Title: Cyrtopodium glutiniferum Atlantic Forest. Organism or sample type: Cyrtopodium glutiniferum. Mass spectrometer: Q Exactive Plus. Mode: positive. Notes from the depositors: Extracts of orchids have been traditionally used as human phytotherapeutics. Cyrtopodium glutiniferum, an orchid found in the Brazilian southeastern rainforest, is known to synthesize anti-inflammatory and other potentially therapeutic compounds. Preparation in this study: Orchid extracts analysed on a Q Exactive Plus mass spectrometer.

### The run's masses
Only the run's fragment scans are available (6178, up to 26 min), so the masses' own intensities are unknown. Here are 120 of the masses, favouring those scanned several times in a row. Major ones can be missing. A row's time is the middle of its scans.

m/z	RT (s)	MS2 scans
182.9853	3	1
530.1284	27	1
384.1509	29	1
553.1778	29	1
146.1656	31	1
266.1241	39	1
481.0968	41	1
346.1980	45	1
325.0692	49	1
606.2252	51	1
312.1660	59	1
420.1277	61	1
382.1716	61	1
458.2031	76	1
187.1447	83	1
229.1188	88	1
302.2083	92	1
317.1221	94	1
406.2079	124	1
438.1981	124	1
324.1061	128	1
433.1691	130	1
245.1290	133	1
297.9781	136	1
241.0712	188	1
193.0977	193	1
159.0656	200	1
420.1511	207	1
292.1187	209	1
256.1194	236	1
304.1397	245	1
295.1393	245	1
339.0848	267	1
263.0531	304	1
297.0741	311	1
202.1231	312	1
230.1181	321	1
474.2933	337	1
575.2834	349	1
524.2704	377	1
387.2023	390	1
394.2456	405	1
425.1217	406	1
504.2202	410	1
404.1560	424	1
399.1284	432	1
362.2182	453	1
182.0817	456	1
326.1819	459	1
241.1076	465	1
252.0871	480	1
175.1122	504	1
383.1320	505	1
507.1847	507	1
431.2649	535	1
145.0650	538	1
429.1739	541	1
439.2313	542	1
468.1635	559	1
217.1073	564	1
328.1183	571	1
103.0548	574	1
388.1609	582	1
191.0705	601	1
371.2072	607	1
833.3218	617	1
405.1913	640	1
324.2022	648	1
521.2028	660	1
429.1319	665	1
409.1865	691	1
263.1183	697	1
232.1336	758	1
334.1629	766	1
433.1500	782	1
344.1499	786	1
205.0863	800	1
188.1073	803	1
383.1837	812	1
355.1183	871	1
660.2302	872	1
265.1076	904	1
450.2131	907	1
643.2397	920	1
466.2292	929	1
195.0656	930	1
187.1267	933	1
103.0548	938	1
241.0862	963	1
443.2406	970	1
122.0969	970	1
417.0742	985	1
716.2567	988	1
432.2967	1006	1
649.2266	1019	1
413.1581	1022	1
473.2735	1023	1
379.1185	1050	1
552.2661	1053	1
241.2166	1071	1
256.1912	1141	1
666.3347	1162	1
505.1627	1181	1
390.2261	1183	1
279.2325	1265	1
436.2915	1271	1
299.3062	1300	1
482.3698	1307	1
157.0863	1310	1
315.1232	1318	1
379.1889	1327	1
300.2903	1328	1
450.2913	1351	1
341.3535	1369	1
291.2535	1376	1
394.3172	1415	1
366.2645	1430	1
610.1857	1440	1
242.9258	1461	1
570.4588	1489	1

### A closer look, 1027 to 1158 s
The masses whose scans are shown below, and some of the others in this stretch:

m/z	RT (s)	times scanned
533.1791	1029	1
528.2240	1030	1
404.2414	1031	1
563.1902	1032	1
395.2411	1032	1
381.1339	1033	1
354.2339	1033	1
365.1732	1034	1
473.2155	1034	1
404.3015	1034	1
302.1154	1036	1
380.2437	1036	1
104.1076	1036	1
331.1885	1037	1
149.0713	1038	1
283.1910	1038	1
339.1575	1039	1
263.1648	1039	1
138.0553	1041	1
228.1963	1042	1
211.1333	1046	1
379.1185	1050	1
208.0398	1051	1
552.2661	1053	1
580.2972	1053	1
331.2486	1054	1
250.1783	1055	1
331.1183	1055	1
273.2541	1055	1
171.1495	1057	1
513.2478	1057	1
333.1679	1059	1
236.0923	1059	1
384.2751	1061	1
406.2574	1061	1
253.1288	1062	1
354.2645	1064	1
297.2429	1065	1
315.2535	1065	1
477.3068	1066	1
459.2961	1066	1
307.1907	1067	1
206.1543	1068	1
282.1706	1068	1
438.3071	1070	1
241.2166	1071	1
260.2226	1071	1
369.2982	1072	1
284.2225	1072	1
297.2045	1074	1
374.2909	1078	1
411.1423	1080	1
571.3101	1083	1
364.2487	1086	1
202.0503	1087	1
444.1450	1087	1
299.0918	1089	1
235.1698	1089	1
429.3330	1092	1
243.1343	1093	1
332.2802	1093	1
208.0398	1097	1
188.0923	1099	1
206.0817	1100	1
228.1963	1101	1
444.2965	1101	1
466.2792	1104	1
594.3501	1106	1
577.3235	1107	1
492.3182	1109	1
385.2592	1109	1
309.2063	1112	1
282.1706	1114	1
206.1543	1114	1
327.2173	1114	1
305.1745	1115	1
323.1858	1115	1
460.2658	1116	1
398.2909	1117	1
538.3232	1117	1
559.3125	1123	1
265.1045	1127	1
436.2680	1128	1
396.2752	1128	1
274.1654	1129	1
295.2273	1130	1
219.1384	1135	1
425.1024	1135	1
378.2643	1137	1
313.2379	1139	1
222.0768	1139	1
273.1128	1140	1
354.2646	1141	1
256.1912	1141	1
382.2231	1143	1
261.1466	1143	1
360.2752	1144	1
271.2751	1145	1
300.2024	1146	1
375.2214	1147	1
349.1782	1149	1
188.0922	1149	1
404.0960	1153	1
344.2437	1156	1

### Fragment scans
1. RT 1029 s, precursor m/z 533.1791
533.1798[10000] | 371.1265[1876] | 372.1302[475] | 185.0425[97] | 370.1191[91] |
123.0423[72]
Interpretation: Tentative composition C28H30NaO9+. Estimated probability 0.68.
Peak formulas, by exact mass:
- m/z 185.0425 C6H10NaO5+
- m/z 371.1265 C22H20NaO4+
- m/z 533.1798 C28H30NaO9+ precursor

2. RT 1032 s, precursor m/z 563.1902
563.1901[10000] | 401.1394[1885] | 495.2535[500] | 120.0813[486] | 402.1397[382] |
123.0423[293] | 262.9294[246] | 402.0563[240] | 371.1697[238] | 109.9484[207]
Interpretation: Neutral losses: C6H10O5 to 401.1394. Small ions: 120.0813 C8H10N+.

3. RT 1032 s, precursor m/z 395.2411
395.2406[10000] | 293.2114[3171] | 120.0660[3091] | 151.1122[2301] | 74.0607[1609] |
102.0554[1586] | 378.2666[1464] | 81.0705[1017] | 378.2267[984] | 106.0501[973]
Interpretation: Tentative composition C20H36NaO6+. The call may need more than this one scan.

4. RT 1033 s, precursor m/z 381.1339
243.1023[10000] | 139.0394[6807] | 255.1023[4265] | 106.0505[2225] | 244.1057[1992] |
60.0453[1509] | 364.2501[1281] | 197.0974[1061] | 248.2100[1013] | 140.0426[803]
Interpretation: Small ions: 139.0394 C7H7O3+, 106.0505 C3H8NO3+.

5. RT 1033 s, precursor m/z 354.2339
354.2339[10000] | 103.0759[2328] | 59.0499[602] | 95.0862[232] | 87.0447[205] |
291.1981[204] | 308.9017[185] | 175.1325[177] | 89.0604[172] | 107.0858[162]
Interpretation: Small ions: 107.0858 C8H11+, 103.0759 C5H11O2+, 95.0862 C7H11+, 89.0604 C4H9O2+, 87.0447 C4H7O2+, 59.0499 C3H7O+.

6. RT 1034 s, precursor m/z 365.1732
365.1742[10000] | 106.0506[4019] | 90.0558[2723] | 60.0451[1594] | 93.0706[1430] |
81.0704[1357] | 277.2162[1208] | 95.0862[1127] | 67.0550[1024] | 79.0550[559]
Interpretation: Ion formula C18H30KO5+; adduct and structure open. This ion alone may not settle the call.

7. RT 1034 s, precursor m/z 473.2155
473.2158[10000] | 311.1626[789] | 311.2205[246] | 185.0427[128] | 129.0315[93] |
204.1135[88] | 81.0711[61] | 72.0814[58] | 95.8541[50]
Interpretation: Ion C24H34NaO8+, likely [M+Na]+ of C24H34O8; structure open. Estimated probability 0.88.
Peak formulas, by exact mass:
- m/z 81.0711 C6H9+
- m/z 129.0315 C7H6NaO+
- m/z 185.0427 C6H10NaO5+
- m/z 311.1626 C18H24NaO3+
- m/z 473.2158 C24H34NaO8+ precursor

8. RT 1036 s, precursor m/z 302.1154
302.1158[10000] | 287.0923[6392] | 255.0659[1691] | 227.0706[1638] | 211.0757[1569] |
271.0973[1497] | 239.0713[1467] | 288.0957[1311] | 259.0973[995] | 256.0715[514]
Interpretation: Reads as metal adduct ion. Estimated probability 0.55.

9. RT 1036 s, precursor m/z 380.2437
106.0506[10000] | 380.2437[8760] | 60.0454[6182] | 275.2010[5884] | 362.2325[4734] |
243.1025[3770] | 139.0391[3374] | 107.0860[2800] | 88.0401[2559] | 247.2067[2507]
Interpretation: Tentative composition C21H34NO5+. Estimated probability 0.51.
Peak formulas, by exact mass:
- m/z 60.0454 C2H6NO+
- m/z 88.0401 C3H6NO2+
- m/z 106.0506 C3H8NO3+
- m/z 107.0860 C8H11+
- m/z 139.0391 C7H7O3+
- m/z 247.2067 C17H27O+
- m/z 380.2437 C21H34NO5+ precursor

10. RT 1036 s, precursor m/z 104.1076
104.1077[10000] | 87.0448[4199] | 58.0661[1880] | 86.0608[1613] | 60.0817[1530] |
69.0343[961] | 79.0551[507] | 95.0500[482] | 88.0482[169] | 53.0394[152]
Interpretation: Ion formula C5H14NO+; adduct and structure open.

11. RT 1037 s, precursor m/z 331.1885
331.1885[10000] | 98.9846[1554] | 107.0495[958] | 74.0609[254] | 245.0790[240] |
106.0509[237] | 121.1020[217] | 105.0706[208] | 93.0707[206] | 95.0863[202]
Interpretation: Tentative composition C18H28NaO4+. Estimated probability 0.64.
Peak formulas, by exact mass:
- m/z 93.0707 C7H9+
- m/z 95.0863 C7H11+
- m/z 105.0706 C8H9+
- m/z 107.0495 C7H7O+
- m/z 121.1020 C9H13+
- m/z 245.0790 C12H14NaO4+
- m/z 331.1885 C18H28NaO4+ precursor

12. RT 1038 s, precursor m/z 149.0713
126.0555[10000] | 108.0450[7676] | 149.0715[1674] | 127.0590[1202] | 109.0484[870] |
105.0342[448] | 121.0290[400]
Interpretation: Tentative composition C8H9N2O+. Much of the strong signal is not assigned to this ion.

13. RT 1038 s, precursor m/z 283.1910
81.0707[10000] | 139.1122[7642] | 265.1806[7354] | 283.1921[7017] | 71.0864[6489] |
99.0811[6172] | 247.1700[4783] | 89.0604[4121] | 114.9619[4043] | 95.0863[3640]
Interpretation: A weak lead: FA 16:3;O2, C16H26O4, [M+H]+. Estimated probability 0.71.
Peak formulas, by exact mass:
- m/z 71.0864 C5H11+
- m/z 81.0707 C6H9+
- m/z 95.0863 C7H11+
- m/z 99.0811 C6H11O+
- m/z 139.1122 C9H15O+
- m/z 247.1700 C16H23O2+
- m/z 265.1806 C16H25O3+
- m/z 283.1921 C16H27O4+ precursor

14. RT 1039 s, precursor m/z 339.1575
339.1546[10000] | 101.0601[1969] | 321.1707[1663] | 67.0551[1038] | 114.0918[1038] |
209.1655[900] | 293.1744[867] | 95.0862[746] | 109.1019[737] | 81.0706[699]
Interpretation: Small ions: 114.0918 C6H12NO+, 109.1019 C8H13+, 101.0601 C5H9O2+, 95.0862 C7H11+, 81.0706 C6H9+, 67.0551 C5H7+.

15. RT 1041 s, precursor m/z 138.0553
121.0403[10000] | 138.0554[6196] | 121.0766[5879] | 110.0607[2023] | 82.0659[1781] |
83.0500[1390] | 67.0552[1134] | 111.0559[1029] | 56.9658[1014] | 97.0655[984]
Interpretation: Tentative composition C7H8NO2+. Much of the strong signal is not assigned to this ion.

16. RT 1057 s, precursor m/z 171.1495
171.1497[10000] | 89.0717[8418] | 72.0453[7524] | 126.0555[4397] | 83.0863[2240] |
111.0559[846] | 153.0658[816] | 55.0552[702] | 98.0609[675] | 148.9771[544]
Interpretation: [M+H]+ of C9H18N2O; a weak lead is 3-Cyclohexyl-1,1-dimethylurea, CN(C)C(=O)NC1CCCCC1 or something close to it. Estimated probability 0.51.
Peak formulas, by exact mass:
- m/z 55.0552 C4H7+
- m/z 72.0453 C3H6NO+
- m/z 83.0863 C6H11+
- m/z 89.0717 C3H9N2O+
- m/z 98.0609 C5H8NO+
- m/z 171.1497 C9H19N2O+ precursor
Ranked candidates for C9H18N2O [M+H]+:
- 25% 3-Cyclohexyl-1,1-dimethylurea, CN(C)C(=O)NC1CCCCC1
- 75% none of these

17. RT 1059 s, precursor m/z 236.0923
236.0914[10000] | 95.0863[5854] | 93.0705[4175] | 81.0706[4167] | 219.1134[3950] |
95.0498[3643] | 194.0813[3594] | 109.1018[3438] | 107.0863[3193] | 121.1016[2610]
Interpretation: Formula candidates: C12H14NO4+, score 0.93. If right, neutral C12H13NO4, [M+H]+. Under C12H14NO4+: fragments: 194.0813 C10H12NO3+, 121.1016 C9H13+, 107.0863 C8H11+, 95.0863 C7H11+, 95.0498 C6H7O+, 93.0705 C7H9+, 81.0706 C6H9+. Neutral losses: C2H2O to 194.0813.

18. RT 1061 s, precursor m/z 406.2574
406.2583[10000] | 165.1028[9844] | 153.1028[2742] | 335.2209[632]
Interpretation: Ion formula C21H37NNaO5+; adduct and structure open. This ion alone may not settle the call. Much of the strong signal is not assigned to this ion.

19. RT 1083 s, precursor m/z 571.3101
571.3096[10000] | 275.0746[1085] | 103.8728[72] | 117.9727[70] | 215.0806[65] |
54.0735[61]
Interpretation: Tentative composition C27H48NaO11+. Estimated probability 0.71.
Peak formulas, by exact mass:
- m/z 275.0746 C9H16NaO8+
- m/z 571.3096 C27H48NaO11+ precursor

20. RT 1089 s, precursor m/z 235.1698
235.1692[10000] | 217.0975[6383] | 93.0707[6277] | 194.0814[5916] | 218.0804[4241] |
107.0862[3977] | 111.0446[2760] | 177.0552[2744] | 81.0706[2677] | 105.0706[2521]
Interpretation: Ion formula C15H23O2+; adduct and structure open. Estimated probability 1.00.
Peak formulas, by exact mass:
- m/z 81.0706 C6H9+
- m/z 93.0707 C7H9+
- m/z 105.0706 C8H9+
- m/z 107.0862 C8H11+
- m/z 111.0446 C6H7O2+
- m/z 235.1692 C15H23O2+ precursor

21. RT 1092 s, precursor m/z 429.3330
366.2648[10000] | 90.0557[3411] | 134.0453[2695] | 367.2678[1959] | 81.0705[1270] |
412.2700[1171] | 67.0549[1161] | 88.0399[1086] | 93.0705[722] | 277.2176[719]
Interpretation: Tentative composition C23H45N2O5+. Estimated probability 0.64.
Peak formulas, by exact mass:
- m/z 67.0549 C5H7+
- m/z 81.0705 C6H9+
- m/z 88.0399 C3H6NO2+
- m/z 90.0557 C3H8NO2+
- m/z 93.0705 C7H9+
- m/z 134.0453 C4H8NO4+
- m/z 366.2648 C21H36NO4+

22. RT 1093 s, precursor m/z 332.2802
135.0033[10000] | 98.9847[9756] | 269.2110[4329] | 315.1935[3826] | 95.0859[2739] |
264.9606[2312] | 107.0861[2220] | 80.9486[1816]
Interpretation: Small ions: 107.0861 C8H11+, 95.0859 C7H11+.

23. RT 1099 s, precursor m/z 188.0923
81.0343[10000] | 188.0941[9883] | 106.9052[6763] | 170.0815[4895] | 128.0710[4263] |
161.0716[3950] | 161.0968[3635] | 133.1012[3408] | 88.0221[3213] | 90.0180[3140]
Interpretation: Ion formula C8H14NO4+; adduct and structure open.

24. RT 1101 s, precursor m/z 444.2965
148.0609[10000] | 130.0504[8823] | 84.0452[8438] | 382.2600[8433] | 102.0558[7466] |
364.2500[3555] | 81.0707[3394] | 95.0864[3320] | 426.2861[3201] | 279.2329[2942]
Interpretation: Ion C23H42NO7+, likely [M+H]+ of C23H41NO7; structure open. Estimated probability 0.97. Class: Carboxylic acids and derivatives.
Peak formulas, by exact mass:
- m/z 81.0707 C6H9+
- m/z 84.0452 C4H6NO+
- m/z 95.0864 C7H11+
- m/z 102.0558 C4H8NO2+
- m/z 130.0504 C5H8NO3+
- m/z 148.0609 C5H10NO4+
- m/z 279.2329 C18H31O2+
- m/z 364.2500 C21H34NO4+
- m/z 382.2600 C21H36NO5+
- m/z 426.2861 C23H40NO6+
Ranked candidates for C23H41NO7 [M+H]+:
- 10% 2-(17-carboxyheptadecanoylamino)pentanedioic acid, O=C(O)CCCCCCCCCCCCCCCCC(=O)NC(CCC(=O)O)C(=O)O
- 90% none of these

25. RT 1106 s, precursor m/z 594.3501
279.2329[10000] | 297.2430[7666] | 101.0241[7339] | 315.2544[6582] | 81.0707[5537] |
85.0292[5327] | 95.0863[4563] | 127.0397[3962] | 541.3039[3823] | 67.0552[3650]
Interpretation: Ion C28H52NO12+, likely [M+NH4]+ of C28H48O12; structure open. Estimated probability 0.99.
Peak formulas, by exact mass:
- m/z 67.0552 C5H7+
- m/z 81.0707 C6H9+
- m/z 85.0292 C4H5O2+
- m/z 95.0863 C7H11+
- m/z 101.0241 C4H5O3+
- m/z 127.0397 C6H7O3+
- m/z 279.2329 C18H31O2+
- m/z 315.2544 C18H35O4+
- m/z 541.3039 C28H45O10+

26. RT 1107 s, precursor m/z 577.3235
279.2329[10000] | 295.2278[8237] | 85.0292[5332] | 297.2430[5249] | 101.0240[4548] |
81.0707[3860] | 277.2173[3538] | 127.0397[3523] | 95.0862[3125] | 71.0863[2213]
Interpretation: Comes out with scan 25, and together they fit one molecule, C28H48O12, as [M+NH4]+ there and [M+H]+ here. So this ion is probably C28H49O12+.
Peak formulas, by exact mass:
- m/z 71.0863 C5H11+
- m/z 81.0707 C6H9+
- m/z 85.0292 C4H5O2+
- m/z 95.0862 C7H11+
- m/z 101.0240 C4H5O3+
- m/z 127.0397 C6H7O3+
- m/z 277.2173 C18H29O2+
- m/z 279.2329 C18H31O2+
- m/z 295.2278 C18H31O3+

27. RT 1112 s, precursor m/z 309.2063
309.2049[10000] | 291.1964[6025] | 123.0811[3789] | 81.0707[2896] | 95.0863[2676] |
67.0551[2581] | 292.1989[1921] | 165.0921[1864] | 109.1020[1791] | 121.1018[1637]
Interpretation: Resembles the [M+H-H2O]+ spectrum of FA 18:3;O2 (m/z 293.2111); the precursor differs by +O. (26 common, 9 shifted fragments) Ion formula C18H29O4+. Most simply an extra oxygen (hydroxylated or oxidized form), position undetermined. Treat the relationship as a lead only.
Peak formulas, by exact mass:
- m/z 67.0551 C5H7+
- m/z 81.0707 C6H9+
- m/z 95.0863 C7H11+
- m/z 109.1020 C8H13+
- m/z 121.1018 C9H13+
- m/z 123.0811 C8H11O+
- m/z 165.0921 C10H13O2+
- m/z 291.1964 C18H27O3+
- m/z 309.2049 C18H29O4+ precursor

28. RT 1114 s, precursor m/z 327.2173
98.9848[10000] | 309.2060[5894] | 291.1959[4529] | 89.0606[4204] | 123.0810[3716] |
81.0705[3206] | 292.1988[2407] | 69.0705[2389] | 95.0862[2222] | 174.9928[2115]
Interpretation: Ion formula C18H31O5+; adduct and structure open.

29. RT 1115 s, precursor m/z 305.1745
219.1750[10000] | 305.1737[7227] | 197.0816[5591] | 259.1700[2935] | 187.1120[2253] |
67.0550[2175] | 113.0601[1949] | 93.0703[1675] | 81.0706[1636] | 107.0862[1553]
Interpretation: Formula candidates: C18H25O4+, score 0.64. Under C18H25O4+: fragment formulas: 259.1700 C17H23O2+, 219.1750 C15H23O+, 197.0816 C10H13O4+, 187.1120 C13H15O+, 113.0601 C6H9O2+, 107.0862 C8H11+, 93.0703 C7H9+, 81.0706 C6H9+, 67.0550 C5H7+. Neutral losses: CH2O2 to 259.1700, C3H2O3 to 219.1750.

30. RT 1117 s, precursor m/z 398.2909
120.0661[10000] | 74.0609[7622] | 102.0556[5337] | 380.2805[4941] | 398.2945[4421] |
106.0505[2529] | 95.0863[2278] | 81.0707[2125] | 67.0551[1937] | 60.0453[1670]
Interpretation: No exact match. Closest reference: FA 14:1 amide of threonine ([M+H]+ 328.2482), shifted by +70.0419 (+C4H6O). (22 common, 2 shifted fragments) Formula C22H39NO5, [M+H]+. The scaffold is a hypothesis.
Peak formulas, by exact mass:
- m/z 60.0453 C2H6NO+
- m/z 67.0551 C5H7+
- m/z 74.0609 C3H8NO+
- m/z 81.0707 C6H9+
- m/z 95.0863 C7H11+
- m/z 102.0556 C4H8NO2+
- m/z 106.0505 C3H8NO3+
- m/z 120.0661 C4H10NO3+
- m/z 380.2805 C22H38NO4+
- m/z 398.2945 C22H40NO5+ precursor

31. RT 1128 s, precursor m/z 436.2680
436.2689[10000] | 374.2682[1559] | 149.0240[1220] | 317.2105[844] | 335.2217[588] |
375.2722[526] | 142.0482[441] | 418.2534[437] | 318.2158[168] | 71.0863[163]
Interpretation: Ion C22H39NNaO6+, likely [M+Na]+ of C22H39NO6; structure open. Estimated probability 0.97.
Peak formulas, by exact mass:
- m/z 71.0863 C5H11+
- m/z 142.0482 C4H9NNaO3+
- m/z 149.0240 C8H5O3+
- m/z 317.2105 C18H30NaO3+
- m/z 335.2217 C18H32NaO4+
- m/z 374.2682 C21H37NNaO3+
- m/z 436.2689 C22H39NNaO6+ precursor

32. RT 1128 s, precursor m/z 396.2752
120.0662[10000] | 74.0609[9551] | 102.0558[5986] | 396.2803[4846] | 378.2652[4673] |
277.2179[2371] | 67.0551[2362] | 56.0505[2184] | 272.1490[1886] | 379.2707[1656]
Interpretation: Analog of FA 18:3 amide of threonine; mass difference +15.9949, +O. (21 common, 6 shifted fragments) Ion C22H38NO5+, neutral C22H37NO5. The link is tentative.
Peak formulas, by exact mass:
- m/z 56.0505 C3H6N+
- m/z 67.0551 C5H7+
- m/z 74.0609 C3H8NO+
- m/z 102.0558 C4H8NO2+
- m/z 120.0662 C4H10NO3+
- m/z 277.2179 C18H29O2+
- m/z 378.2652 C22H36NO4+
- m/z 396.2803 C22H38NO5+ precursor

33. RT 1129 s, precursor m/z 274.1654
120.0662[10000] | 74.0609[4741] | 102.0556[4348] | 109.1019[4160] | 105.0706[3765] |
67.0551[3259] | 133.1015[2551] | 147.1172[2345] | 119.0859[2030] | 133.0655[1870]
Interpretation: Ion C13H24NO5+, likely [M+H]+ of C13H23NO5; structure open. Estimated probability 0.99. Class: Carboxylic acids and derivatives.
Peak formulas, by exact mass:
- m/z 67.0551 C5H7+
- m/z 74.0609 C3H8NO+
- m/z 102.0556 C4H8NO2+
- m/z 105.0706 C8H9+
- m/z 109.1019 C8H13+
- m/z 119.0859 C9H11+
- m/z 120.0662 C4H10NO3+
- m/z 133.0655 C9H9O+
- m/z 133.1015 C10H13+
- m/z 147.1172 C11H15+

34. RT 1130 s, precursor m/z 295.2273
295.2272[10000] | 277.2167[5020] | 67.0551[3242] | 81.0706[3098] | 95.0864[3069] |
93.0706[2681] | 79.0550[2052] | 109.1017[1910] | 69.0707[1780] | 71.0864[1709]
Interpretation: Ion formula C18H31O3+; adduct and structure open. Estimated probability 1.00.
Peak formulas, by exact mass:
- m/z 67.0551 C5H7+
- m/z 69.0707 C5H9+
- m/z 71.0864 C5H11+
- m/z 79.0550 C6H7+
- m/z 81.0706 C6H9+
- m/z 93.0706 C7H9+
- m/z 95.0864 C7H11+
- m/z 109.1017 C8H13+
- m/z 277.2167 C18H29O2+
- m/z 295.2272 C18H31O3+ precursor

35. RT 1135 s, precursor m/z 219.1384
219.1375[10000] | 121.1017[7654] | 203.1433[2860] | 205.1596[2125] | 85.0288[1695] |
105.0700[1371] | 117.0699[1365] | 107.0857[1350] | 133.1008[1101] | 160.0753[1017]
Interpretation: Small ions: 121.1017 C9H13+, 107.0857 C8H11+, 105.0700 C8H9+, 85.0288 C4H5O2+.

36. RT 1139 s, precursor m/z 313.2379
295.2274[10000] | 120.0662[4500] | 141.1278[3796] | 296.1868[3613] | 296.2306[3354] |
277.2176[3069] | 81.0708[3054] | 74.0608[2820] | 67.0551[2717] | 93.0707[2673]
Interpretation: Ion formula C18H33O4+; adduct and structure open. Estimated probability 0.99.
Peak formulas, by exact mass:
- m/z 67.0551 C5H7+
- m/z 81.0708 C6H9+
- m/z 93.0707 C7H9+
- m/z 141.1278 C9H17O+
- m/z 277.2176 C18H29O2+
- m/z 295.2274 C18H31O3+

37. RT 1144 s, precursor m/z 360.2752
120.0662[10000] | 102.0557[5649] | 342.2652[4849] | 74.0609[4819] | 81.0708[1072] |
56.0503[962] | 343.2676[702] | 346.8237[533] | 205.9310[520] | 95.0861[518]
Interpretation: Ion C19H38NO5+, likely [M+H]+ of C19H37NO5; structure open. Estimated probability 0.97. Class: Carboxylic acids and derivatives.
Peak formulas, by exact mass:
- m/z 56.0503 C3H6N+
- m/z 74.0609 C3H8NO+
- m/z 81.0708 C6H9+
- m/z 95.0861 C7H11+
- m/z 102.0557 C4H8NO2+
- m/z 120.0662 C4H10NO3+
- m/z 342.2652 C19H36NO4+

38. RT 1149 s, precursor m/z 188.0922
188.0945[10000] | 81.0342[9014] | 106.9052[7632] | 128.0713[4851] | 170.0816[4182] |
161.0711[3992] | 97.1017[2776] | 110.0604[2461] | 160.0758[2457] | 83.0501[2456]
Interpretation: Neutral losses: H2O to 170.0816, C2H4O2 to 128.0713. Small ions: 170.0816 C8H12NO3+, 128.0713 C6H10NO2+, 110.0604 C6H8NO+, 81.0342 C5H5O+.

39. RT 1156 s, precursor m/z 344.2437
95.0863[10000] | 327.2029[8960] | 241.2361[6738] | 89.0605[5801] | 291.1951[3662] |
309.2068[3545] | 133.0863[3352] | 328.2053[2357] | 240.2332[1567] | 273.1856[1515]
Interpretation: Ion C18H34NO5+, likely [M+NH4]+ of C18H30O5; structure open. Estimated probability 0.97.
Peak formulas, by exact mass:
- m/z 95.0863 C7H11+
- m/z 240.2332 C15H30NO+
- m/z 273.1856 C18H25O2+
- m/z 309.2068 C18H29O4+

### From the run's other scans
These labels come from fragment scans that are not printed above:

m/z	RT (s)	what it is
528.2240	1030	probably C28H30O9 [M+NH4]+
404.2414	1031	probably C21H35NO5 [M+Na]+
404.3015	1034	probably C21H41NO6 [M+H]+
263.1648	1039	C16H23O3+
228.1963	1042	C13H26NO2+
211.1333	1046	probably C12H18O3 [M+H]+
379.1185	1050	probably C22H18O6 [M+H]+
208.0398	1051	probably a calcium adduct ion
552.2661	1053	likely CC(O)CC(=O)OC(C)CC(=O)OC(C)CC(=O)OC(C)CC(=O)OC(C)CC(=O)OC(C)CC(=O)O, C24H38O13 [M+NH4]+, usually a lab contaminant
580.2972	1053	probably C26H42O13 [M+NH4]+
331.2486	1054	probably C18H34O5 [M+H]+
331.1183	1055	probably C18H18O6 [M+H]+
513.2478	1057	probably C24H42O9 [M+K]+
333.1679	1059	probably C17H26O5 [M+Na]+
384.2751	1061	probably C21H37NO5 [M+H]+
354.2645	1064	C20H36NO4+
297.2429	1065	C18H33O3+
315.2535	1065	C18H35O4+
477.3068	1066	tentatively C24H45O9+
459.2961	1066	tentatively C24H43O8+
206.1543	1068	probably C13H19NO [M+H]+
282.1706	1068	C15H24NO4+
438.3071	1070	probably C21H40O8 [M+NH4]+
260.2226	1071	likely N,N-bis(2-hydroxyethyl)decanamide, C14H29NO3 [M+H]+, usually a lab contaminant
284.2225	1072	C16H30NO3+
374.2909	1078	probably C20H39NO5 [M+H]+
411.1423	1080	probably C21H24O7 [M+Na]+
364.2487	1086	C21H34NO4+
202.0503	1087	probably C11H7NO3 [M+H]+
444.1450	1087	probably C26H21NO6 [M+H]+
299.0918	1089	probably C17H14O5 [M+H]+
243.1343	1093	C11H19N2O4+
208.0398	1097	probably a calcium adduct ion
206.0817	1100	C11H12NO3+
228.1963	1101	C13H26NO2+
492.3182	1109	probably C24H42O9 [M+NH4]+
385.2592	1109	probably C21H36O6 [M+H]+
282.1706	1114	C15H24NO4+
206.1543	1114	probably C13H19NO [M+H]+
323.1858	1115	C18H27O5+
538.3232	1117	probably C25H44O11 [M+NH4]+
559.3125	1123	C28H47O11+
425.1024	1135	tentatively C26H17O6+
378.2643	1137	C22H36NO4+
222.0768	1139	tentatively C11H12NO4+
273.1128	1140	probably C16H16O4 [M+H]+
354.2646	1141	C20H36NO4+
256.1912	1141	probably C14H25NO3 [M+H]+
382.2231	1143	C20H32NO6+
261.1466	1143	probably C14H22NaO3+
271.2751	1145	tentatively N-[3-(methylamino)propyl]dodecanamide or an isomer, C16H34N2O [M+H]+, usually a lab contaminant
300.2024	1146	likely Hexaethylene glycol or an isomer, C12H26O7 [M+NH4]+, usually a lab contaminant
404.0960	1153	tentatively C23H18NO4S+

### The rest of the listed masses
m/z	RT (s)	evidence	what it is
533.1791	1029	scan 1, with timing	probably [M+Na]+ of the molecule that gives 528.2240 (C28H30O9)
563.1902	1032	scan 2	unlabelled
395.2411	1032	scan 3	tentatively C20H36NaO6+
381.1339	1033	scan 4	unlabelled
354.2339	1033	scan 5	unlabelled
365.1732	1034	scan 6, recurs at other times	probably C18H30KO5+ (perhaps background, or a peak's tail)
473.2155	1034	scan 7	probably C24H34O8 [M+Na]+
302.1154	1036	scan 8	probably a metal adduct ion
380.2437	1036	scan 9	tentatively C21H34NO5+
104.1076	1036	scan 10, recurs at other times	probably C5H14NO+ (perhaps background, or a peak's tail)
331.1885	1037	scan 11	tentatively C18H28NaO4+
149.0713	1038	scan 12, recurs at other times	tentatively C8H9N2O+ (the spectrum may be mixed) (perhaps background, or a peak's tail)
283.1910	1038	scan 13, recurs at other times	tentatively FA 16:3;O2, C16H26O4 [M+H]+ (perhaps background, or a peak's tail)
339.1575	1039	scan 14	unlabelled
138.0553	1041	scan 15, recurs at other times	tentatively C7H8NO2+ (the spectrum may be mixed) (perhaps background, or a peak's tail)
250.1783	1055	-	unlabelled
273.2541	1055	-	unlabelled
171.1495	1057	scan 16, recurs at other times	tentatively 3-Cyclohexyl-1,1-dimethylurea or an isomer, C9H18N2O [M+H]+ (perhaps background, or a peak's tail)
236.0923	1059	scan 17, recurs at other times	unlabelled (perhaps background, or a peak's tail)
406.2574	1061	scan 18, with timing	probably [M+Na]+ of the molecule that gives 384.2751 (C21H37NO5)
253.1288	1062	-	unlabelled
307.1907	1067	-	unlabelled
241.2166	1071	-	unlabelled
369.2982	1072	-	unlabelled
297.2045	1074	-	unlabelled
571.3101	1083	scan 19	tentatively C27H48NaO11+
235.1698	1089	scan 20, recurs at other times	C15H23O2+ (perhaps background, or a peak's tail)
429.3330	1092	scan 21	tentatively C23H45N2O5+
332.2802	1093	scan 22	unlabelled
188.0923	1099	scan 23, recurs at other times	probably C8H14NO4+ (perhaps background, or a peak's tail)
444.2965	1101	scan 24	probably C23H41NO7 [M+H]+
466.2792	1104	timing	probably [M+Na]+ of the molecule that gives 444.2965 (C23H41NO7)
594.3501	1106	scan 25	probably C28H48O12 [M+NH4]+
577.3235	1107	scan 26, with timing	probably [M+H]+ of the molecule that gives 594.3501 (C28H48O12)
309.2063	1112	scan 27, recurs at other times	C18H29O4+ (perhaps background, or a peak's tail)
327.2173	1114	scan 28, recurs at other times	probably C18H31O5+ (perhaps background, or a peak's tail)
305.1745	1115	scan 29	unlabelled
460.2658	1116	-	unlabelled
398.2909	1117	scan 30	probably C22H39NO5 [M+H]+
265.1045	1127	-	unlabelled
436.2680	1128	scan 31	probably C22H39NO6 [M+Na]+
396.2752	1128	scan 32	C22H38NO5+
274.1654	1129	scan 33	probably C13H23NO5 [M+H]+
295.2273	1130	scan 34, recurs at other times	C18H31O3+ (perhaps background, or a peak's tail)
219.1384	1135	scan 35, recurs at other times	unlabelled (perhaps background, or a peak's tail)
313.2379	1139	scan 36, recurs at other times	C18H33O4+ (perhaps background, or a peak's tail)
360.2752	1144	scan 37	probably C19H37NO5 [M+H]+
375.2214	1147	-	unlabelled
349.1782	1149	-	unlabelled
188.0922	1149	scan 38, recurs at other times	unlabelled (perhaps background, or a peak's tail)
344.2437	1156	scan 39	probably C18H30O5 [M+NH4]+

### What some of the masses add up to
- At 1030 s, 2 masses probably come from one molecule, C28H30O9: 528.2240 [M+NH4]+ and 533.1791 [M+Na]+.
- At 1061 s, 2 masses probably come from one molecule, C21H37NO5: 384.2751 [M+H]+ and 406.2574 [M+Na]+.
- At 1101 s, 2 masses probably come from one molecule, C23H41NO7: 444.2965 [M+H]+ and 466.2792 [M+Na]+.
- At 1106 s, 2 masses probably come from one molecule, C28H48O12: 594.3501 [M+NH4]+ and 577.3235 [M+H]+.